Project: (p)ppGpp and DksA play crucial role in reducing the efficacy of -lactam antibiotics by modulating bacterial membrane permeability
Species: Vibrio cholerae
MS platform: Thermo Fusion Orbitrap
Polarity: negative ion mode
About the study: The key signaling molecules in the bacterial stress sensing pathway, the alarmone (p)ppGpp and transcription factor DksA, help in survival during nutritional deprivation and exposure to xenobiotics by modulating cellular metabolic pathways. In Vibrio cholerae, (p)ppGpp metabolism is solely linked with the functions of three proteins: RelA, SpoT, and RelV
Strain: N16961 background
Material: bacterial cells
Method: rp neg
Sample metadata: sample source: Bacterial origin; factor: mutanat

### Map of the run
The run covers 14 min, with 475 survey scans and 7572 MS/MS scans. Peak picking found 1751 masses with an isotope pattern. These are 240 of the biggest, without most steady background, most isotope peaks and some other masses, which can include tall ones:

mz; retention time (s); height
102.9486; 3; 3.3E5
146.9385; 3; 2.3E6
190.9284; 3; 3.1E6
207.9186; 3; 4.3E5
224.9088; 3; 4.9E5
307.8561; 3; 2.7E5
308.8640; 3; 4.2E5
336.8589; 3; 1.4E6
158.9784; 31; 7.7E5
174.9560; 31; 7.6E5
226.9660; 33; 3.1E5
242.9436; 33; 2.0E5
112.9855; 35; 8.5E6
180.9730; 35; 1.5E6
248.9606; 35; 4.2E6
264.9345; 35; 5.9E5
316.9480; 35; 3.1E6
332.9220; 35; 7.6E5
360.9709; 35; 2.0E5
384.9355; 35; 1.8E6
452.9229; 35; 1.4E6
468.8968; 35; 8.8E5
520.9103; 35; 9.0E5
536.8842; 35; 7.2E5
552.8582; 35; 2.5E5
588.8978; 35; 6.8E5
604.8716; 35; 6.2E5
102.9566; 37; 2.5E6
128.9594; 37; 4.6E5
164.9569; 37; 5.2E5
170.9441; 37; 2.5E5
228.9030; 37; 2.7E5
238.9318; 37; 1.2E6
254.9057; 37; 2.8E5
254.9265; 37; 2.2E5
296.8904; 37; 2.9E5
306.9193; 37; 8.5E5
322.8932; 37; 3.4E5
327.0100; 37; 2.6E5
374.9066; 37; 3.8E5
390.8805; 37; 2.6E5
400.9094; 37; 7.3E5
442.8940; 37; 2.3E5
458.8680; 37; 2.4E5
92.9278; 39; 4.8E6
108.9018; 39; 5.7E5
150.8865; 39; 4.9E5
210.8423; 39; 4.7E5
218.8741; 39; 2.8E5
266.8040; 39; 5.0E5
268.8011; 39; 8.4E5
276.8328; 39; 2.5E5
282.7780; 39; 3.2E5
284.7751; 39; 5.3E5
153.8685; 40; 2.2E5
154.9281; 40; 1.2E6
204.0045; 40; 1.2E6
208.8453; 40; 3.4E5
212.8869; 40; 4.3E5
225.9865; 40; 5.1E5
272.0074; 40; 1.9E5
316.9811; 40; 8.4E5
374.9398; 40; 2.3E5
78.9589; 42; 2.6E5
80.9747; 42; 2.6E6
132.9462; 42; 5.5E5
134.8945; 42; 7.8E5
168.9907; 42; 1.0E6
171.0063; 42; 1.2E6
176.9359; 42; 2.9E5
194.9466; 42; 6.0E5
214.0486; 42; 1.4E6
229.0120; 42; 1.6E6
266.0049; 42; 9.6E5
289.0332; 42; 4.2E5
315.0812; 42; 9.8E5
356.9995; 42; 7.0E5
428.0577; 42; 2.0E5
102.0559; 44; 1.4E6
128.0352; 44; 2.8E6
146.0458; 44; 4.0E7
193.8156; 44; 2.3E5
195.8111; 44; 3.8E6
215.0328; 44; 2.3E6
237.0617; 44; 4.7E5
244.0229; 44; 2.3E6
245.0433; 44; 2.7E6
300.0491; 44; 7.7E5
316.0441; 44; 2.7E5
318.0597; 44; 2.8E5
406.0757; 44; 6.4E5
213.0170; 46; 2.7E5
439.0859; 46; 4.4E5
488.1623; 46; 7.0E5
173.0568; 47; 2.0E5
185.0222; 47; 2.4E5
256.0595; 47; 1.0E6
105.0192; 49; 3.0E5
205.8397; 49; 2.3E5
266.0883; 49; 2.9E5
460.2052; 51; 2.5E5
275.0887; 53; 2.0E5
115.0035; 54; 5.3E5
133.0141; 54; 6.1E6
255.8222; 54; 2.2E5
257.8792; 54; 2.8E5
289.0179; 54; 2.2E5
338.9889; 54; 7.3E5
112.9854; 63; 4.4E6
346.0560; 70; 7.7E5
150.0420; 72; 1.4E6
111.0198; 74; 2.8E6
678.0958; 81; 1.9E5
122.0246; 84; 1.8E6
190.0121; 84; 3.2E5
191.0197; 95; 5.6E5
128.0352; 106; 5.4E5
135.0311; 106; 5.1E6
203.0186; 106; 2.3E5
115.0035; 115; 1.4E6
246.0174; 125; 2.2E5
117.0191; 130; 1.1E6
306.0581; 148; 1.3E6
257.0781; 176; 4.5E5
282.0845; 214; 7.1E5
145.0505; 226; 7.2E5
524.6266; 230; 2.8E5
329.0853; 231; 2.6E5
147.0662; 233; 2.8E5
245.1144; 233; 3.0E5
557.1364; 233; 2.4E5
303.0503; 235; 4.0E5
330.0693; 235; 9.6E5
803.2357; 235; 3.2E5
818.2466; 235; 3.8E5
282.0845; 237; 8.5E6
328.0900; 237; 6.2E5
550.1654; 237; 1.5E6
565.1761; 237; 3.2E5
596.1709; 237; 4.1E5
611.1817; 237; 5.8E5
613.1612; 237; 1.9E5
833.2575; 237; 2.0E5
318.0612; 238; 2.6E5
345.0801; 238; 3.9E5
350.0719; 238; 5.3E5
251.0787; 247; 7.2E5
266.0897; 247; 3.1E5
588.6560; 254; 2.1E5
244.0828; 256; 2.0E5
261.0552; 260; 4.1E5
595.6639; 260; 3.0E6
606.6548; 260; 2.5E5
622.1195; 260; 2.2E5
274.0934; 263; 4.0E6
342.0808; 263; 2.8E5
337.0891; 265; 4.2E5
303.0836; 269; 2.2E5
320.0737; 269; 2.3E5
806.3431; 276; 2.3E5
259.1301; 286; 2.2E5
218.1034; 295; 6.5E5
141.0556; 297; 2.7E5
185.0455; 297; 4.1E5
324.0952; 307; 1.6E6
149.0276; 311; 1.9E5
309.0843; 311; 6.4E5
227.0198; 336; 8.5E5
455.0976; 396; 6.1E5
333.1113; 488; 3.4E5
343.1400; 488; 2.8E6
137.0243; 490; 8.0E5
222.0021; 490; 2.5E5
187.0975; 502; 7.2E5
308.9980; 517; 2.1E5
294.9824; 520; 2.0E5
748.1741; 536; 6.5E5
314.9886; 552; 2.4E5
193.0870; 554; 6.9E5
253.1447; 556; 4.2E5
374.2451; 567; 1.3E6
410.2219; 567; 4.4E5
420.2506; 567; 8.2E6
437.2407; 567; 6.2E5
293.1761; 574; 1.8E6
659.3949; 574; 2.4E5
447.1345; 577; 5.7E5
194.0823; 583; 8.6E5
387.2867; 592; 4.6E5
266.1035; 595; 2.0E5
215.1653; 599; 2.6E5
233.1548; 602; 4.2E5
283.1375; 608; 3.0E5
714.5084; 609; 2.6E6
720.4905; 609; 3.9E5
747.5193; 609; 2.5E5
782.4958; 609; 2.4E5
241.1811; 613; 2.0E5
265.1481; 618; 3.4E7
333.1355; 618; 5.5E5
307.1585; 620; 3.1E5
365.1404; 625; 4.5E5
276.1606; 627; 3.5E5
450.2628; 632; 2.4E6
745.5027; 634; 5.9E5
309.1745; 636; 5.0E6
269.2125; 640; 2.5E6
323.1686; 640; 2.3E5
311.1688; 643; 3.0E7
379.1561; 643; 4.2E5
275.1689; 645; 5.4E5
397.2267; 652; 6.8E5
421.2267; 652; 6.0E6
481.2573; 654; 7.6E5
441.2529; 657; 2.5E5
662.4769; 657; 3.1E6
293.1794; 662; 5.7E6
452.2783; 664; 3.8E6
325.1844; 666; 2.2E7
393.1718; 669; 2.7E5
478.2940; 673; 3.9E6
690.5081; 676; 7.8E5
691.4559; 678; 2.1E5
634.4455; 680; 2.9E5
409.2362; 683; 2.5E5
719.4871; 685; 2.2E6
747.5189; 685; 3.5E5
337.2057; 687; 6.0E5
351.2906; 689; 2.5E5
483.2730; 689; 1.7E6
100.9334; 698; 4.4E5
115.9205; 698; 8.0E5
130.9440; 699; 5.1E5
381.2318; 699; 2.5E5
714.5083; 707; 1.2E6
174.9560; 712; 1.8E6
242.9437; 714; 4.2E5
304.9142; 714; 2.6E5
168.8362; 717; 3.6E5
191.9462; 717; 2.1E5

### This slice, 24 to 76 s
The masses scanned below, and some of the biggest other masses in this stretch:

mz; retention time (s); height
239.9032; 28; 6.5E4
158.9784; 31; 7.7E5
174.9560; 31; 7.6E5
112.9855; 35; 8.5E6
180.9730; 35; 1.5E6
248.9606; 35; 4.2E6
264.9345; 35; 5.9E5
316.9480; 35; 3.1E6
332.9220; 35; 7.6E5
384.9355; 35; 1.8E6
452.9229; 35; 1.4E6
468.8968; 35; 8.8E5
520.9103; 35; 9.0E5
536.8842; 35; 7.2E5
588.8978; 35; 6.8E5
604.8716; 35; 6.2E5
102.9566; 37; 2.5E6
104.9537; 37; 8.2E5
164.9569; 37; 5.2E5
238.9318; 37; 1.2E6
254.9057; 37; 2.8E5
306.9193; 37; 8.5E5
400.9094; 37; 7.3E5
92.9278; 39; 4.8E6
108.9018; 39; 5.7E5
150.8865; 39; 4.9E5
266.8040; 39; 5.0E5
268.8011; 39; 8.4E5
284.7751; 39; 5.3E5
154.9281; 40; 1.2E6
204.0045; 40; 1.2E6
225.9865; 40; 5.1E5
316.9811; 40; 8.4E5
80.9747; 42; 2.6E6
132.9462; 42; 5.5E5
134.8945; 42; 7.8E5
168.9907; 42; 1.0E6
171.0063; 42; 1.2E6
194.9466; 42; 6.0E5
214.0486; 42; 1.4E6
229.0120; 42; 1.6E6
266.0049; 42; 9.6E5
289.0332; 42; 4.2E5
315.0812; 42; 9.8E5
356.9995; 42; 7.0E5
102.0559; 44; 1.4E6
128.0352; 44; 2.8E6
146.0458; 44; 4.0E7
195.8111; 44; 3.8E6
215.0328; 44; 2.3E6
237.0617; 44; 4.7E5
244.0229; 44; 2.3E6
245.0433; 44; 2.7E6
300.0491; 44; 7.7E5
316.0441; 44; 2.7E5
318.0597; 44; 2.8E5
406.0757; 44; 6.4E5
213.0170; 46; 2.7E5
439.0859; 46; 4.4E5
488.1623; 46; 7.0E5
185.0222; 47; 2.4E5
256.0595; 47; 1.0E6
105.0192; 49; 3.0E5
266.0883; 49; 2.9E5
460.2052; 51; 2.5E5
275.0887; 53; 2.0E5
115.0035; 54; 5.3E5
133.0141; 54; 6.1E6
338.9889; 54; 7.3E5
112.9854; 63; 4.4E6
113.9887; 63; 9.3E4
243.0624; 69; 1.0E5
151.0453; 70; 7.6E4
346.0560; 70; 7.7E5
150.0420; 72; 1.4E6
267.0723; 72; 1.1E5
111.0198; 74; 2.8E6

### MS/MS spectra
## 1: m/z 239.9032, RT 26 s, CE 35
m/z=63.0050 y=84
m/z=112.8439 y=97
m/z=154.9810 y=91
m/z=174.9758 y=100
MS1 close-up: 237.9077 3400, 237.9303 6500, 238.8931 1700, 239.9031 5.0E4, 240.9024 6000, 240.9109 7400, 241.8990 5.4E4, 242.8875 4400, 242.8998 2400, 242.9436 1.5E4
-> Reads as inorganic or metal-containing ion. Estimated probability 0.65.

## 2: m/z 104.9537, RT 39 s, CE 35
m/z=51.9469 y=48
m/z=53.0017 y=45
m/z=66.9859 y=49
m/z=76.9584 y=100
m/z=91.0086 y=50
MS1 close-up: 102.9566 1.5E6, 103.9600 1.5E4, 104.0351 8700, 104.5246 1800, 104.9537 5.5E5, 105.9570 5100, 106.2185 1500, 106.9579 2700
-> Reads as inorganic or metal-containing ion. Estimated probability 0.65.

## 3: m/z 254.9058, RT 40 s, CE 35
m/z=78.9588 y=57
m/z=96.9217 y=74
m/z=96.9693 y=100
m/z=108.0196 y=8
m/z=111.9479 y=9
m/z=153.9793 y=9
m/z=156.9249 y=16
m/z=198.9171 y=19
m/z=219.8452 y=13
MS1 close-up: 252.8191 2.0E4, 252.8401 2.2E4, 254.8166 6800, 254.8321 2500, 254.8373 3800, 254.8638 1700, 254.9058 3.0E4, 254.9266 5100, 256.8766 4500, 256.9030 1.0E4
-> Reads as inorganic or metal-containing ion. Estimated probability 0.65.

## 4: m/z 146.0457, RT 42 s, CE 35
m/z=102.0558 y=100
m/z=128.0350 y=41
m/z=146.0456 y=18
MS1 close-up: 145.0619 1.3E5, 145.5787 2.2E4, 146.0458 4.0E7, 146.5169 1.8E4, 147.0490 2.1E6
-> Composition C5H8NO4-; not identified further. Estimated probability 1.00. Likely class: Carboxylic acids and derivatives.
Fragment ions:
m/z 102.0558 C4H8NO2-
m/z 128.0350 C5H6NO3-
m/z 146.0456 C5H8NO4- precursor

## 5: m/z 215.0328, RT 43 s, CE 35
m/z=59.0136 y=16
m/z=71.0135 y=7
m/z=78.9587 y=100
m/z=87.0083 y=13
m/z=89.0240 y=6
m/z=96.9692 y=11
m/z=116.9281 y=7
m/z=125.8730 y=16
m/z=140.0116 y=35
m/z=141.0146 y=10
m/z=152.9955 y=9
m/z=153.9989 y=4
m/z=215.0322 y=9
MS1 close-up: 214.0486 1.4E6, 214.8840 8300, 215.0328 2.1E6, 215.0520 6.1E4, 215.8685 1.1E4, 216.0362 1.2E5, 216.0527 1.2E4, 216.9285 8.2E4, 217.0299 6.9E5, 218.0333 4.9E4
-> Likely formula C5H13O7P ([M-H]-, ion C5H12O7P-). Estimated probability 0.97.
Fragment ions:
m/z 59.0136 C2H3O2-
m/z 71.0135 C3H3O2-
m/z 78.9587 O3P-
m/z 87.0083 C3H3O3-
m/z 89.0240 C3H5O3-
m/z 96.9692 H2O4P-
m/z 152.9955 C3H6O5P-
m/z 215.0322 C5H12O7P- precursor

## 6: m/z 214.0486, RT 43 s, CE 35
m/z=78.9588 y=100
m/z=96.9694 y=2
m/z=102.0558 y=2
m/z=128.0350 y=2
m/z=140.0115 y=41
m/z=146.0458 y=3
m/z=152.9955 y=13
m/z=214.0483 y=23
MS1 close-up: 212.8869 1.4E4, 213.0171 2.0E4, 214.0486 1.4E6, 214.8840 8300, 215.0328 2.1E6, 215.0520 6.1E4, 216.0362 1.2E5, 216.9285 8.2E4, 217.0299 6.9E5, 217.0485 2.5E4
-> Composition C5H13NO6P-; not identified further. Estimated probability 1.00. Likely class: Glycerophospholipids.
Fragment ions:
m/z 78.9588 O3P-
m/z 140.0115 C2H7NO4P-
m/z 152.9955 C3H6O5P-
m/z 214.0483 C5H13NO6P- precursor

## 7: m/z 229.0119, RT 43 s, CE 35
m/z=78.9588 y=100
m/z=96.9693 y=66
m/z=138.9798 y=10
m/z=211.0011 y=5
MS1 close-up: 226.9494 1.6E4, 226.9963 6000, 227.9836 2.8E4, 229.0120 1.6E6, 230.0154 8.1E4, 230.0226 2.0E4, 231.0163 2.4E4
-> Composition C5H10O8P-; not identified further. Estimated probability 1.00.
Fragment ions:
m/z 78.9588 O3P-
m/z 96.9693 H2O4P-
m/z 138.9798 C2H4O5P-
m/z 211.0011 C5H8O7P-

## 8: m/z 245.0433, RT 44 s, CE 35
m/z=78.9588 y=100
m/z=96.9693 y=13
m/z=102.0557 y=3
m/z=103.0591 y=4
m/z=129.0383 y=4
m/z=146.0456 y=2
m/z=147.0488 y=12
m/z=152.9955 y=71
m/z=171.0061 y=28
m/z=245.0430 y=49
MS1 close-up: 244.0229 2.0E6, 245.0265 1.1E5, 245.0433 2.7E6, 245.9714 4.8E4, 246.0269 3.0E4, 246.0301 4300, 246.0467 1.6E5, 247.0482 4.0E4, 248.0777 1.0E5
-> Composition C6H14O8P-; not identified further. Estimated probability 1.00.
Fragment ions:
m/z 78.9588 O3P-
m/z 96.9693 H2O4P-
m/z 152.9955 C3H6O5P-
m/z 171.0061 C3H8O6P-
m/z 245.0430 C6H14O8P- precursor

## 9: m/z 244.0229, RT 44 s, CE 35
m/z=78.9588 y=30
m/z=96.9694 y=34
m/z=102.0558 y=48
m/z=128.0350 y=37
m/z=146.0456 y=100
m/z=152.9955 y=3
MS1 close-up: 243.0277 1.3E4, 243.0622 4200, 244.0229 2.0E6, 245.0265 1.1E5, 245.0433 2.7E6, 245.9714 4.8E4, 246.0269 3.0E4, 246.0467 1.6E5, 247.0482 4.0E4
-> Best ion formula, uncertain: C5H11NO8P-. Estimated probability 0.72. Likely class: Carboxylic acids and derivatives.
Fragment ions:
m/z 78.9588 O3P-
m/z 96.9694 H2O4P-
m/z 102.0558 C4H8NO2-
m/z 128.0350 C5H6NO3-
m/z 146.0456 C5H8NO4-

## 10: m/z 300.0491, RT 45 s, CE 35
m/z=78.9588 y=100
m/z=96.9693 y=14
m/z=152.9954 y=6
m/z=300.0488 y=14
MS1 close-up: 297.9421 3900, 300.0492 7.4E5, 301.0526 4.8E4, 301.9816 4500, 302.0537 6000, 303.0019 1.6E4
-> Likely formula C8H16NO9P ([M-H]-, ion C8H15NO9P-). Estimated probability 0.97.
Ranked candidates for C8H16NO9P [M-H]-:
N-Acetyl-glucosamine 1-phosphate, CC(=O)NC1C(OP(=O)(O)O)OC(CO)C(O)C1O: 0.14
CC(=O)NC1C(O)C(CO)OC(OP(=O)(O)O)C1O: 0.08
CC(=O)NC1C(O)OC(CO)C(O)C1OP(=O)(O)O: 0.07
COC1OC(OP(=O)(O)O)C(NC(C)=O)C(O)C1O: 0.06
PS 2:0, CC(=O)OCC(O)COP(=O)(O)OCC(N)C(=O)O: 0.04
other: 0.61
Fragment ions:
m/z 78.9588 O3P-
m/z 96.9693 H2O4P-
m/z 152.9954 C3H6O5P-
m/z 300.0488 C8H15NO9P- precursor

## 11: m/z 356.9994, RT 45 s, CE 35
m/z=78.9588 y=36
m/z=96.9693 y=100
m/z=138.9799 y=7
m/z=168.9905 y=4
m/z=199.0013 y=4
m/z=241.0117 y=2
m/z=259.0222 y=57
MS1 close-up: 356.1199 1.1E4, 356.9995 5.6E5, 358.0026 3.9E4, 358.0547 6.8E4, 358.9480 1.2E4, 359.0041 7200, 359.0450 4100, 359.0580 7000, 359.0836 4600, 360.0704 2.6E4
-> Composition C6H15O13P2-; not identified further. Estimated probability 0.99.
Fragment ions:
m/z 78.9588 O3P-
m/z 96.9693 H2O4P-
m/z 138.9799 C2H4O5P-
m/z 168.9905 C3H6O6P-
m/z 199.0013 C4H8O7P-
m/z 259.0222 C6H12O9P-

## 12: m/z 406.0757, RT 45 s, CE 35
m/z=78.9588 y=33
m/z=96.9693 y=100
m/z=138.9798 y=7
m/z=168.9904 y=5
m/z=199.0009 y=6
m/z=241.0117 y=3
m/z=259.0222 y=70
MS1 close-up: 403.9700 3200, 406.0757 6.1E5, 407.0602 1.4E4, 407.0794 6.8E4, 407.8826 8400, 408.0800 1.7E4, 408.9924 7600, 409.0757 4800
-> Composition C11H21NO13P-; not identified further. Estimated probability 0.94.
Fragment ions:
m/z 78.9588 O3P-
m/z 96.9693 H2O4P-
m/z 138.9798 C2H4O5P-
m/z 168.9904 C3H6O6P-
m/z 199.0009 C4H8O7P-
m/z 259.0222 C6H12O9P-

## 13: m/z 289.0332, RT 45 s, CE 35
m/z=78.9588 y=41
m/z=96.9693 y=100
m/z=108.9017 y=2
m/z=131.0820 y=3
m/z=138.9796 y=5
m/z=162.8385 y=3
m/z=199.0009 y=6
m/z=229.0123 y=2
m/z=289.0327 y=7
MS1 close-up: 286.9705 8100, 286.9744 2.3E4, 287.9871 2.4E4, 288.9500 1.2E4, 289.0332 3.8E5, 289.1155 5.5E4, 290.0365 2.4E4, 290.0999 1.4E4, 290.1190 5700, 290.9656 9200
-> Likely formula C7H15O10P ([M-H]-, ion C7H14O10P-). Estimated probability 0.99.
Ranked candidates for C7H15O10P [M-H]-:
Sedoheptulose 7-phosphate, O=C(CO)C(O)C(O)C(O)C(O)COP(=O)(O)O: 0.49
O=P(O)(O)OCC1OC(O)(CO)C(O)C(O)C1O: 0.04
other: 0.47
Fragment ions:
m/z 78.9588 O3P-
m/z 96.9693 H2O4P-
m/z 138.9796 C2H4O5P-
m/z 199.0009 C4H8O7P-
m/z 289.0327 C7H14O10P- precursor

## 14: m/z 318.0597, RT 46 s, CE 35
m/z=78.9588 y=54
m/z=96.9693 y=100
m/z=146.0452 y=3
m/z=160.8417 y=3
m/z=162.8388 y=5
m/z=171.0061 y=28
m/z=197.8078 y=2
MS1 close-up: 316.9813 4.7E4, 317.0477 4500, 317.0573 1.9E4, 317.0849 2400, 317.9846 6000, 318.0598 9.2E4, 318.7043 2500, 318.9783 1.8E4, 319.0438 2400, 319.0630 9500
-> Composition C8H17NO10P-; not identified further. Estimated probability 0.98.
Fragment ions:
m/z 78.9588 O3P-
m/z 96.9693 H2O4P-
m/z 171.0061 C3H8O6P-

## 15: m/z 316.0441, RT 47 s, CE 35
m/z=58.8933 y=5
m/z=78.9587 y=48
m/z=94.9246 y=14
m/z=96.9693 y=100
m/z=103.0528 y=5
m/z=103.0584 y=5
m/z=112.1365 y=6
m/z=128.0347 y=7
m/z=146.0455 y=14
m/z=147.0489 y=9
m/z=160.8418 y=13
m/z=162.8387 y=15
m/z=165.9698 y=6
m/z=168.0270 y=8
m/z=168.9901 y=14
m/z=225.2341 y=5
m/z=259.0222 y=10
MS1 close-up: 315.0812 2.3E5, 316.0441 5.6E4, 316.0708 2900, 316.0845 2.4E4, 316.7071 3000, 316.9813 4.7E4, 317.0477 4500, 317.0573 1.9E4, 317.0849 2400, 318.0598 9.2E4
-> Likely formula C8H16NO10P ([M-H]-, ion C8H15NO10P-). Estimated probability 0.97.
Fragment ions:
m/z 78.9587 O3P-
m/z 96.9693 H2O4P-
m/z 128.0347 C5H6NO3-
m/z 146.0455 C5H8NO4-
m/z 168.9901 C3H6O6P-
m/z 259.0222 C6H12O9P-

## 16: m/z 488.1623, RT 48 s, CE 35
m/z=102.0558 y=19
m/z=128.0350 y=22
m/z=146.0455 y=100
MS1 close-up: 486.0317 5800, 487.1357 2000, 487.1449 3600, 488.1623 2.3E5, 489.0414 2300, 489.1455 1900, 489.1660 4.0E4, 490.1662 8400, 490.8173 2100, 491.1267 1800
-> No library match. No formula scored well.

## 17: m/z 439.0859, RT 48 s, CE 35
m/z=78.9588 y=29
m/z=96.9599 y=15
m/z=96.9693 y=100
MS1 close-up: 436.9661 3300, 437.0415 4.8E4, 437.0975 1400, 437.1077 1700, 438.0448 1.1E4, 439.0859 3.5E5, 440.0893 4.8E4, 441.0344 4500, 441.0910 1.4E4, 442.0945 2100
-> Best ion formula, uncertain: C12H24O15P-. This spectrum alone may not be enough to confirm it. Estimated probability 0.83.
Fragment ions:
m/z 78.9588 O3P-
m/z 96.9693 H2O4P-

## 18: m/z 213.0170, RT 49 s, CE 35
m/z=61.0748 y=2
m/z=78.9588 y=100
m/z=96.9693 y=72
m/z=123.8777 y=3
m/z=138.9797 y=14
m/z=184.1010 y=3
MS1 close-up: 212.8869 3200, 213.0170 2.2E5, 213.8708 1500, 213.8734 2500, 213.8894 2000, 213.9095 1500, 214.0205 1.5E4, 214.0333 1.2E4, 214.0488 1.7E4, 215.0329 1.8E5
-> Composition C5H10O7P-; not identified further. Estimated probability 1.00.
Fragment ions:
m/z 78.9588 O3P-
m/z 96.9693 H2O4P-
m/z 138.9797 C2H4O5P-

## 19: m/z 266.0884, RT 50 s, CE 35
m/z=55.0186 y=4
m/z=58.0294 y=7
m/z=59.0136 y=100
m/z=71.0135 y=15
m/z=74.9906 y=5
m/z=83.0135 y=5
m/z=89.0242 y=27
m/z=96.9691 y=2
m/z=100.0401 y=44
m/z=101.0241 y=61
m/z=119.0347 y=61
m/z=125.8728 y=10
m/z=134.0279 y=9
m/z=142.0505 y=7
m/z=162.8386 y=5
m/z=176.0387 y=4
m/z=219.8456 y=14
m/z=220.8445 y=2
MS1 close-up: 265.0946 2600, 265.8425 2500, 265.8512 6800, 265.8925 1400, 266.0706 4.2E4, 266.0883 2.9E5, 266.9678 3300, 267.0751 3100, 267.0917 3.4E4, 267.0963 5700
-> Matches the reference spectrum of N-acetylglucosamine. Formula C8H15NO6, ion [M+HCOO]-, structure CC(O)=NC1C(O)OC(CO)C(O)C1O. The isomer N-Acetyl-D-Mannosamine (CC(=O)NC(C=O)C(O)C(O)C(O)CO) fits about as well.
Fragment ions:
m/z 55.0186 C3H3O-
m/z 58.0294 C2H4NO-
m/z 59.0136 C2H3O2-
m/z 71.0135 C3H3O2-
m/z 83.0135 C4H3O2-
m/z 89.0242 C3H5O3-
m/z 100.0401 C4H6NO2-
m/z 101.0241 C4H5O3-
m/z 119.0347 C4H7O4-
m/z 142.0505 C6H8NO3-

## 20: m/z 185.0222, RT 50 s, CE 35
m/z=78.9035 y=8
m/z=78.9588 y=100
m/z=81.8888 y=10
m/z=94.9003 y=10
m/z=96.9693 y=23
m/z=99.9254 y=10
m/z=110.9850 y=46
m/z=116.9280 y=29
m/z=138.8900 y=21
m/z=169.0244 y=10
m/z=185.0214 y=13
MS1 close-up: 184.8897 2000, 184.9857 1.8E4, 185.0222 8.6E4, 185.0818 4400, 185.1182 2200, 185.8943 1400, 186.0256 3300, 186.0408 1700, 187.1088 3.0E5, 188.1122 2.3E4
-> Reads as inorganic or metal-containing ion. This scan alone may not settle the call. Estimated probability 0.78.

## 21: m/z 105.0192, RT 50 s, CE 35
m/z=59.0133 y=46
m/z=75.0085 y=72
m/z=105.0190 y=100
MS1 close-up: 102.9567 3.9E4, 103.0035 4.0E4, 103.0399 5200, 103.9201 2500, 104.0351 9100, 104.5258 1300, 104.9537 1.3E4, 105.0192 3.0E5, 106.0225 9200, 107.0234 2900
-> Composition C3H5O4-; not identified further. Estimated probability 0.99. Likely class: Organooxygen compounds.
Fragment ions:
m/z 59.0133 C2H3O2-
m/z 75.0085 C2H3O3-
m/z 105.0190 C3H5O4- precursor

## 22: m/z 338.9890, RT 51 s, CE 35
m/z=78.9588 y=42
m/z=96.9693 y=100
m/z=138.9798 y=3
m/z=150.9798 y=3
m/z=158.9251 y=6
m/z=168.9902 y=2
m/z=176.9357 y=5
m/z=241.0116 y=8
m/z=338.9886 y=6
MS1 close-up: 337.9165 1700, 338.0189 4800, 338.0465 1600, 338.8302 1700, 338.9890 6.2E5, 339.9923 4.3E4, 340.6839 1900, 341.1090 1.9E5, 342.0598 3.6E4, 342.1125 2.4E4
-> Likely formula C6H14O12P2 ([M-H]-, ion C6H13O12P2-). Estimated probability 0.99. Likely class: Organooxygen compounds.
Fragment ions:
m/z 78.9588 O3P-
m/z 96.9693 H2O4P-
m/z 241.0116 C6H10O8P-
m/z 338.9886 C6H13O12P2- precursor

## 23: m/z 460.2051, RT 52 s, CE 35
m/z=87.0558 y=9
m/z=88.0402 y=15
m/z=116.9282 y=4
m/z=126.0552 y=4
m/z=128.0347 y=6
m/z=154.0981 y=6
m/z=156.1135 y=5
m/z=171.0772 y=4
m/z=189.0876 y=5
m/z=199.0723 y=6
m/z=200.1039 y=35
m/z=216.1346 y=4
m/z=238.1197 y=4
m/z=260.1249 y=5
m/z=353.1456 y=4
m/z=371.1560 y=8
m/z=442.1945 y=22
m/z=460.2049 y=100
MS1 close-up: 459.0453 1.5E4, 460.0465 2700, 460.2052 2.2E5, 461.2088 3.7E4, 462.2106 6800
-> Composition C18H30N5O9-; not identified further. Estimated probability 1.00. Likely class: Carboxylic acids and derivatives.
Fragment ions:
m/z 87.0558 C3H7N2O-
m/z 88.0402 C3H6NO2-
m/z 126.0552 C6H8NO2-
m/z 128.0347 C5H6NO3-
m/z 154.0981 C7H12N3O-
m/z 156.1135 C7H14N3O-
m/z 171.0772 C7H11N2O3-
m/z 189.0876 C7H13N2O4-
m/z 199.0723 C8H11N2O4-
m/z 200.1039 C8H14N3O3-
m/z 216.1346 C9H18N3O3-
m/z 238.1197 C11H16N3O3-
m/z 260.1249 C10H18N3O5-
m/z 353.1456 C15H21N4O6-
m/z 371.1560 C15H23N4O7-
m/z 442.1945 C18H28N5O8-
m/z 460.2049 C18H30N5O9- precursor

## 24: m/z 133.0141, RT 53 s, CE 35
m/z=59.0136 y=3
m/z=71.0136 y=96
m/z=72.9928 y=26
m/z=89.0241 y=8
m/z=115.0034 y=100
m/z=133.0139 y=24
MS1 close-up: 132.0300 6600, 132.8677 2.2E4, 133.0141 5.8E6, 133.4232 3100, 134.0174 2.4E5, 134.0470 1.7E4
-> Composition C4H5O5-; not identified further. Estimated probability 1.00. Likely class: Hydroxy acids and derivatives.
Fragment ions:
m/z 71.0136 C3H3O2-
m/z 72.9928 C2HO3-
m/z 89.0241 C3H5O3-
m/z 115.0034 C4H3O4-
m/z 133.0139 C4H5O5- precursor

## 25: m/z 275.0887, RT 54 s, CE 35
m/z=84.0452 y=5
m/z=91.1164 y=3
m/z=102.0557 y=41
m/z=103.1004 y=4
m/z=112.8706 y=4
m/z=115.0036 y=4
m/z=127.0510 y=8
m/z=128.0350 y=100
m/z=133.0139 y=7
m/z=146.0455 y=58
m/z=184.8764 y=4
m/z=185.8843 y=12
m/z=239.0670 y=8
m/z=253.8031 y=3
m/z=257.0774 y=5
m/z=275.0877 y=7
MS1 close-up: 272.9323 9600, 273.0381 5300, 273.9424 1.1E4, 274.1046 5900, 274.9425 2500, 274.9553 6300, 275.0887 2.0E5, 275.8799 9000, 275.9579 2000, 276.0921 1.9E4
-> Composition C10H15N2O7-; not identified further. Estimated probability 1.00. Likely class: Carboxylic acids and derivatives.
Fragment ions:
m/z 84.0452 C4H6NO-
m/z 102.0557 C4H8NO2-
m/z 127.0510 C5H7N2O2-
m/z 128.0350 C5H6NO3-
m/z 133.0139 C4H5O5-
m/z 146.0455 C5H8NO4-
m/z 239.0670 C10H11N2O5-
m/z 257.0774 C10H13N2O6-
m/z 275.0877 C10H15N2O7- precursor

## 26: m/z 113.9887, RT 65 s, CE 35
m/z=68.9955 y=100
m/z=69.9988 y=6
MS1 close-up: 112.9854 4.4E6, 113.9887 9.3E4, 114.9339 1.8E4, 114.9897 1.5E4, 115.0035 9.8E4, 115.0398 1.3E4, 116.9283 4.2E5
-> Likely Trifluoroacetic acid, O=C(O)C(F)(F)F (C2HF3O2, [M-H]-). The selected precursor is its M+1 isotope peak. Estimated probability 0.77.

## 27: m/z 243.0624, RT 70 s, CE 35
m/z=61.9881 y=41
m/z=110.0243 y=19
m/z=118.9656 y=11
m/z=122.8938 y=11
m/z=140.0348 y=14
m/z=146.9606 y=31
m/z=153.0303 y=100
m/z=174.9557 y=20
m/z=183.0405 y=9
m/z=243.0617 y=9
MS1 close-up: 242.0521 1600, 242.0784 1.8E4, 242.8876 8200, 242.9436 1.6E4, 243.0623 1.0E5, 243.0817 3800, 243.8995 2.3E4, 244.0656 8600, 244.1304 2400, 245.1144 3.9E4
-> Composition C9H11N2O6-; not identified further. Estimated probability 1.00.
Fragment ions:
m/z 110.0243 C5H4NO2-
m/z 140.0348 C6H6NO3-
m/z 153.0303 C6H5N2O3-
m/z 183.0405 C7H7N2O4-
m/z 243.0617 C9H11N2O6- precursor

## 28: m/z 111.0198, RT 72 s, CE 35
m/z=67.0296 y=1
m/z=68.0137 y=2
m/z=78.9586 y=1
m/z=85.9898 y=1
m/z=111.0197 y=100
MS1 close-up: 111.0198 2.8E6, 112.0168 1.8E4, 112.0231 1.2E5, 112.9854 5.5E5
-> Composition C4H3N2O2-; not identified further. May be an in-source fragment. Estimated probability 0.92.
Fragment ions:
m/z 67.0296 C3H3N2-
m/z 68.0137 C3H2NO-
m/z 111.0197 C4H3N2O2- precursor

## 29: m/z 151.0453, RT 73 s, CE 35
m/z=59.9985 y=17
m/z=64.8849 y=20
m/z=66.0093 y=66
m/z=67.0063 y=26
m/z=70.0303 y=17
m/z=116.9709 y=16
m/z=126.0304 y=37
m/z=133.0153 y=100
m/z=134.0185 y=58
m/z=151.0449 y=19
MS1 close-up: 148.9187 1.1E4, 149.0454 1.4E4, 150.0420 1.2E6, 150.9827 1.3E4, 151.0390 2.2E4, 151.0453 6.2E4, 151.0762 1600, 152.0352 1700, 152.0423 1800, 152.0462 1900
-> Likely guanine, Nc1nc(O)c2[nH]cnc2n1 (C5H5N5O, [M-H]-). The selected precursor is its M+1 isotope peak. Estimated probability 0.72.

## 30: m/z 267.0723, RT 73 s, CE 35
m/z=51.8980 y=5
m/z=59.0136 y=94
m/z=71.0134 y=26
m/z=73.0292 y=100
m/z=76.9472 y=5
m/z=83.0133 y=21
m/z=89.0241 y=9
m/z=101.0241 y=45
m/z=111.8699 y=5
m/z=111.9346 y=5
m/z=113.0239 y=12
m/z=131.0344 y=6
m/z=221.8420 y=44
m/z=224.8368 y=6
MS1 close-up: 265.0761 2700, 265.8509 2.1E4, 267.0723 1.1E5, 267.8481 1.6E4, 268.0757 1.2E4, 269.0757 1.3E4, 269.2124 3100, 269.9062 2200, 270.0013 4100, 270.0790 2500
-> Composition C9H15O9-; not identified further. Estimated probability 1.00.
Fragment ions:
m/z 59.0136 C2H3O2-
m/z 71.0134 C3H3O2-
m/z 73.0292 C3H5O2-
m/z 83.0133 C4H3O2-
m/z 89.0241 C3H5O3-
m/z 101.0241 C4H5O3-
m/z 113.0239 C5H5O3-
m/z 131.0344 C5H7O4-

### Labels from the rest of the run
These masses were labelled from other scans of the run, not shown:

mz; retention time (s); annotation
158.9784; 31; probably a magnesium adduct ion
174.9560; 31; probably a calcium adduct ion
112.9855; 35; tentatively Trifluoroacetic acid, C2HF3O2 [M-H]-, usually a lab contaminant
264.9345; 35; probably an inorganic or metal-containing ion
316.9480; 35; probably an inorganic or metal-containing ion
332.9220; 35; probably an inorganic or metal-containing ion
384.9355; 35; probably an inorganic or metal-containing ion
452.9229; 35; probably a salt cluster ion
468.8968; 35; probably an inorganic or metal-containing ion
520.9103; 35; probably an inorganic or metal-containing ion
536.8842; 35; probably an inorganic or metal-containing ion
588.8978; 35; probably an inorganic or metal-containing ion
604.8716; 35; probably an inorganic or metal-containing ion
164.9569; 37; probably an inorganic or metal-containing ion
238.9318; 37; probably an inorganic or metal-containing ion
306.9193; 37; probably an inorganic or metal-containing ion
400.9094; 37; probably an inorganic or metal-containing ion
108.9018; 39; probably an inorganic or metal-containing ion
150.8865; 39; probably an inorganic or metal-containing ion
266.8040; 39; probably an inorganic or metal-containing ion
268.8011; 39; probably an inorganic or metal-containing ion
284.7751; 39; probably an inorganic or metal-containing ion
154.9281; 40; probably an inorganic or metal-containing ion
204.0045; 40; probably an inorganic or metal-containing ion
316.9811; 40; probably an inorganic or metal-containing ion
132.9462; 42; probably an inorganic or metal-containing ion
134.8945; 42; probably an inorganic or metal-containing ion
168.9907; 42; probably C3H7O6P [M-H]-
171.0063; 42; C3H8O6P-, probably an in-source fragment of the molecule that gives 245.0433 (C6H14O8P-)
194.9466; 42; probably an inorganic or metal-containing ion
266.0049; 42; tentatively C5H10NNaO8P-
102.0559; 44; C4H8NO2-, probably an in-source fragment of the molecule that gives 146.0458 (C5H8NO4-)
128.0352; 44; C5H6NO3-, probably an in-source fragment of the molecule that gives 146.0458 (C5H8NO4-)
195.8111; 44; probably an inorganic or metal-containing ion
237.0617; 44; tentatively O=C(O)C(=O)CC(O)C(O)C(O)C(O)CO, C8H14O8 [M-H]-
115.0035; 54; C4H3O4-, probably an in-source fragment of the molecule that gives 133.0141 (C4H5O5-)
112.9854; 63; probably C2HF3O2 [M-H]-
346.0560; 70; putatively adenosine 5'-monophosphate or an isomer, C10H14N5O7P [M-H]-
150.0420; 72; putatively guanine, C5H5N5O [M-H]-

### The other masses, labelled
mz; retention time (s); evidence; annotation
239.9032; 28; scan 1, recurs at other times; probably an inorganic or metal-containing ion (perhaps background, or a peak's tail)
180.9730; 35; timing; probably [M-H+HCOONa]- of the molecule that gives 112.9855 (tentatively Trifluoroacetic acid), usually a lab contaminant
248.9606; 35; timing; probably [2M+Na-2H]- of the molecule that gives 112.9855 (tentatively Trifluoroacetic acid), usually a lab contaminant
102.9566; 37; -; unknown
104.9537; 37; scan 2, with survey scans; probably an isotope peak of 102.9566
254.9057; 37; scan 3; probably an inorganic or metal-containing ion
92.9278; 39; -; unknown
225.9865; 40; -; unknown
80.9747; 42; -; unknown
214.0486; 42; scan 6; C5H13NO6P-
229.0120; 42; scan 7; C5H10O8P-
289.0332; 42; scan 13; probably C7H15O10P [M-H]-
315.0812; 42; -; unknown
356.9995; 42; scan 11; C6H15O13P2-
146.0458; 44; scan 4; C5H8NO4-
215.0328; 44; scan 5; probably C5H13O7P [M-H]-
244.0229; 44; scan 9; tentatively C5H11NO8P-
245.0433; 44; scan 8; C6H14O8P-
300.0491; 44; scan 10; probably C8H16NO9P [M-H]-
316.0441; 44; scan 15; probably C8H16NO10P [M-H]-
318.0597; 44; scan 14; C8H17NO10P-
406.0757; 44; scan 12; C11H21NO13P-
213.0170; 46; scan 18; C5H10O7P-
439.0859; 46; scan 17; tentatively C12H24O15P-
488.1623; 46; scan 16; unknown
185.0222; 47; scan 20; probably an inorganic or metal-containing ion
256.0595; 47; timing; probably [M+Cl]- of the molecule that gives 266.0883 (putatively N-acetylglucosamine or an isomer)
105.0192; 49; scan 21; C3H5O4-
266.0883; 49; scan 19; putatively N-acetylglucosamine or an isomer, C8H15NO6 [M+HCOO]-
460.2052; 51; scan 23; C18H30N5O9-
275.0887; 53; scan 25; C10H15N2O7-
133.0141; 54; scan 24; C4H5O5-
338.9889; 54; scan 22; probably C6H14O12P2 [M-H]-
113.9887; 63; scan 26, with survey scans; probably an isotope peak of 112.9854
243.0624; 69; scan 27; C9H11N2O6-
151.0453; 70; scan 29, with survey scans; probably an isotope peak of 150.0420
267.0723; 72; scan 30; C9H15O9-
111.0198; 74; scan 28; C4H3N2O2-

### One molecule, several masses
- At 35 s, 3 masses probably come from one molecule, tentatively Trifluoroacetic acid (C2HF3O2), usually a lab contaminant: 112.9855 [M-H]-, 180.9730 [M-H+HCOONa]- and 248.9606 [2M+Na-2H]-.
- At 49 s, 2 masses probably come from one molecule, putatively N-acetylglucosamine or an isomer (C8H15NO6): 266.0883 [M+HCOO]- and 256.0595 [M+Cl]-.